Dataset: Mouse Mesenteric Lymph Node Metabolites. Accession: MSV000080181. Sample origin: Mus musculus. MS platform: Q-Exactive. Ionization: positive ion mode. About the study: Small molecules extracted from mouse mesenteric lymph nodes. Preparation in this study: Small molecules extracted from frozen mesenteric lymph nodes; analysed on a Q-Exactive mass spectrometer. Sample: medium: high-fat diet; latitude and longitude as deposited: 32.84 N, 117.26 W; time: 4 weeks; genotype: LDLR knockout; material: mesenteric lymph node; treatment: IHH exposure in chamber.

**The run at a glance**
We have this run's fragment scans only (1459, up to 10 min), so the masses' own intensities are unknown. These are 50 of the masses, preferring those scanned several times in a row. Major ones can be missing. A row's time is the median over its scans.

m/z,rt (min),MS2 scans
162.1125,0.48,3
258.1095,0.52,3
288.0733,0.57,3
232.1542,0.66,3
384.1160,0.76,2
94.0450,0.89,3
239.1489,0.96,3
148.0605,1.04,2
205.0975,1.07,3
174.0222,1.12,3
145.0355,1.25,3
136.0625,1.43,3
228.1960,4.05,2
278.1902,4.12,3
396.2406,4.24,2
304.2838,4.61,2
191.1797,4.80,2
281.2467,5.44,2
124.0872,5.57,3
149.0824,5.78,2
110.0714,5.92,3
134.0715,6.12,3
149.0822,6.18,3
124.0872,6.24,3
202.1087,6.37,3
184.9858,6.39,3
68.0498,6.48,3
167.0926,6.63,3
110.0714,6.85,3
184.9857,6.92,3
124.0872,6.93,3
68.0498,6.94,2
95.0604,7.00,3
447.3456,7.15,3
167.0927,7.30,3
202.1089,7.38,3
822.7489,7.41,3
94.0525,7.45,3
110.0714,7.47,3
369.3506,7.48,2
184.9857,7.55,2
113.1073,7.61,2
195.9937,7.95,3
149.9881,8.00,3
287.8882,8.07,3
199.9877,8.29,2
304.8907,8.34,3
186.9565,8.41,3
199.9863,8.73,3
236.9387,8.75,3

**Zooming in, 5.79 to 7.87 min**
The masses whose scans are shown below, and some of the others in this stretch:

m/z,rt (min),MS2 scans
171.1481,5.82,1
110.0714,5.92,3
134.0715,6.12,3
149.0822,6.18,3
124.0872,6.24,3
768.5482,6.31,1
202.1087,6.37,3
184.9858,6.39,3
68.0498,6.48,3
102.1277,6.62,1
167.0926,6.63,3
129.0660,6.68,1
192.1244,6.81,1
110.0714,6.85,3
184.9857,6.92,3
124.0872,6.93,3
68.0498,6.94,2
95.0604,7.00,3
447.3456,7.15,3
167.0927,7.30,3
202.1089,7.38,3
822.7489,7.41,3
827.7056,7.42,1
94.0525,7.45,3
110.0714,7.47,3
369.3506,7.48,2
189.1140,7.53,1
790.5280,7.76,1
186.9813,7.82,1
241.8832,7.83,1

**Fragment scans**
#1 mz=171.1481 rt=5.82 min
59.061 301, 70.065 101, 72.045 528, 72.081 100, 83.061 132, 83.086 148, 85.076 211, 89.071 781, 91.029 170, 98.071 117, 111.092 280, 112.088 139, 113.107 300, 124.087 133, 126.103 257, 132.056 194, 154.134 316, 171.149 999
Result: Ion C9H19N2O+, likely [M+H]+ of C9H18N2O; structure open. Estimated probability 0.88.
Peaks:
  m/z 59.061 C2H7N2+
  m/z 70.065 C4H8N+
  m/z 72.045 C3H6NO+
  m/z 72.081 C4H10N+
  m/z 83.061 C4H7N2+
  m/z 83.086 C6H11+
  m/z 85.076 C4H9N2+
  m/z 89.071 C3H9N2O+
  m/z 111.092 C6H11N2+
  m/z 113.107 C6H13N2+
  m/z 171.149 precursor

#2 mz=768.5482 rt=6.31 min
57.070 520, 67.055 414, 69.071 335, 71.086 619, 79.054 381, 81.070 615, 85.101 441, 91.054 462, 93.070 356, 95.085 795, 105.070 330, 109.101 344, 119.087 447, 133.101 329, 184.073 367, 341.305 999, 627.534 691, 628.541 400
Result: Small ions: 133.101 C10H13+, 109.101 C8H13+, 105.070 C8H9+, 95.085 C7H11+, 93.070 C7H9+, 91.054 C7H7+, 85.101 C6H13+, 81.070 C6H9+, 79.054 C6H7+, 71.086 C5H11+, 69.071 C5H9+, 67.055 C5H7+, 57.070 C4H9+.

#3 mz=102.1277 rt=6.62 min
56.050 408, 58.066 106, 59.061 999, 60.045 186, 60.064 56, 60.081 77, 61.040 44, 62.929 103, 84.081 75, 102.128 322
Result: Ion C6H16N+, likely [M+H]+ of C6H15N; structure open. Some main peaks are unassigned, so the spectrum may be mixed.

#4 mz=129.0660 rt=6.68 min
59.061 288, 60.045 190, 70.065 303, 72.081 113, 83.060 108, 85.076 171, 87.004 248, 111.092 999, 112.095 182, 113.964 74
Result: Ion C5H9N2O2+, likely [M+H]+ of C5H8N2O2; structure open. Some main peaks are unassigned, so the spectrum may be mixed.

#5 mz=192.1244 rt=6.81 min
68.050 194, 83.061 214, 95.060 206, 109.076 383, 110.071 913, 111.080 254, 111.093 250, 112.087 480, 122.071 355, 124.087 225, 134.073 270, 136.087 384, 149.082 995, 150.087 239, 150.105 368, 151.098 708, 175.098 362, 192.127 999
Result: Formula candidates: C9H14N5+, score 0.88. If C9H14N5+: peaks explained: 175.098 C9H11N4+, 151.098 C7H11N4+, 149.082 C7H9N4+, 136.087 C7H10N3+, 124.087 C6H10N3+, 122.071 C6H8N3+, 112.087 C5H10N3+, 110.071 C5H8N3+, 109.076 C6H9N2+, 95.060 C5H7N2+, 83.061 C4H7N2+, 68.050 C4H6N+. Losses from the precursor: NH3 to 175.098.

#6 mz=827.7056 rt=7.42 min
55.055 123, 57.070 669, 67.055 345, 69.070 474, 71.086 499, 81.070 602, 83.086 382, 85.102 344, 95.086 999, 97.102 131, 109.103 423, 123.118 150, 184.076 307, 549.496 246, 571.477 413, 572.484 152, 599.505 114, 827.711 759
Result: Small ions: 97.102 C7H13+, 95.086 C7H11+, 85.102 C6H13+, 83.086 C6H11+, 81.070 C6H9+, 71.086 C5H11+, 69.070 C5H9+, 67.055 C5H7+, 57.070 C4H9+, 55.055 C4H7+.

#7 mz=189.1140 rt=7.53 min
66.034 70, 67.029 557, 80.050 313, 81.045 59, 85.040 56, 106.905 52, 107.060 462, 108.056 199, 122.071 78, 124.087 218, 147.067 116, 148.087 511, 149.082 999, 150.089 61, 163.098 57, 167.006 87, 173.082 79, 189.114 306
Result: Ion formula probably C10H13N4+. Estimated probability 0.69.
Peaks:
  m/z 66.034 C4H4N+
  m/z 67.029 C3H3N2+
  m/z 80.050 C5H6N+
  m/z 81.045 C4H5N2+
  m/z 107.060 C6H7N2+
  m/z 108.056 C5H6N3+
  m/z 122.071 C6H8N3+
  m/z 124.087 C6H10N3+
  m/z 147.067 C7H7N4+
  m/z 148.087 C8H10N3+
  m/z 149.082 C7H9N4+
  m/z 163.098 C8H11N4+
  m/z 173.082 C9H9N4+
  m/z 189.114 precursor

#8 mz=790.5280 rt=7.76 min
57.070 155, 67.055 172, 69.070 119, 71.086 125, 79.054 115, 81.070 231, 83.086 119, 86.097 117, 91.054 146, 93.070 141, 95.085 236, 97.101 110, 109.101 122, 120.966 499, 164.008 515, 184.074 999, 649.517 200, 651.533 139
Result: Ion formula probably C43H78NNaO8P+. Estimated probability 0.58. Class: Glycerophospholipids.
Peaks:
  m/z 57.070 C4H9+
  m/z 67.055 C5H7+
  m/z 69.070 C5H9+
  m/z 71.086 C5H11+
  m/z 79.054 C6H7+
  m/z 81.070 C6H9+
  m/z 83.086 C6H11+
  m/z 86.097 C5H12N+
  m/z 91.054 C7H7+
  m/z 93.070 C7H9+
  m/z 95.085 C7H11+
  m/z 97.101 C7H13+
  m/z 109.101 C8H13+
  m/z 164.008 C2H8NNaO4P+

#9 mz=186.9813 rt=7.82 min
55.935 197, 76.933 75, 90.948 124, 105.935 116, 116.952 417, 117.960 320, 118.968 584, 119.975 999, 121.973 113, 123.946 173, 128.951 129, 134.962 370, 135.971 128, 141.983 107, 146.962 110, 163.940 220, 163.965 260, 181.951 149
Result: Reads as inorganic or metal-containing ion. Estimated probability 0.80.

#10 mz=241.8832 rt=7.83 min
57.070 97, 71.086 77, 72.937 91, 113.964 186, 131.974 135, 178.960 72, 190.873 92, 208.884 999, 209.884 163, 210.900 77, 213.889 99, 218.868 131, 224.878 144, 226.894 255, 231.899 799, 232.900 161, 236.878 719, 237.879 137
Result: Reads as inorganic or metal-containing ion. Estimated probability 0.80.

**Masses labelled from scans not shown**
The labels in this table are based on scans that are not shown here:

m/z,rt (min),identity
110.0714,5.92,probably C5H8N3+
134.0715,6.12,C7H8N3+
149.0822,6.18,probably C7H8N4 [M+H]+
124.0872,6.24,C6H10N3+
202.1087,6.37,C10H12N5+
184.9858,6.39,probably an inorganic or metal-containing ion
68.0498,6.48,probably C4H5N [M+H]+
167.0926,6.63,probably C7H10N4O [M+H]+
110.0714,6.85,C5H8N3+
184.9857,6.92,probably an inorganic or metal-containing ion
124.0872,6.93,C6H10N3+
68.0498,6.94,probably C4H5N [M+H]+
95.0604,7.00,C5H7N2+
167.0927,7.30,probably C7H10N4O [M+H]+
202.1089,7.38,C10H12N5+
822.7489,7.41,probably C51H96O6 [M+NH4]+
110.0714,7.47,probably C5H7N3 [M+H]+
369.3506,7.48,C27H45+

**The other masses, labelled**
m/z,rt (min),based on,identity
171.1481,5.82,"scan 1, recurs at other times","probably C9H18N2O [M+H]+ (perhaps background, or a peak's tail)"
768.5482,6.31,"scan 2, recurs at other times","unknown (perhaps background, or a peak's tail)"
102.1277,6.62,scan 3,probably C6H15N [M+H]+ (the spectrum may be mixed)
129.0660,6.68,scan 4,probably C5H8N2O2 [M+H]+ (the spectrum may be mixed)
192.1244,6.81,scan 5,unknown
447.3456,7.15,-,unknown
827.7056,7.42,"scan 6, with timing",probably [M+Na]+ of the molecule that gives 822.7489 (C51H96O6)
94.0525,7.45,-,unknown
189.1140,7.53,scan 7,tentatively C10H13N4+
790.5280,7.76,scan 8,tentatively C43H78NNaO8P+
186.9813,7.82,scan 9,probably an inorganic or metal-containing ion
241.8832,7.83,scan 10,probably an inorganic or metal-containing ion

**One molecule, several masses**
- At 7.41 min, 2 masses probably come from one molecule, C51H96O6: 822.7489 [M+NH4]+ and 827.7056 [M+Na]+.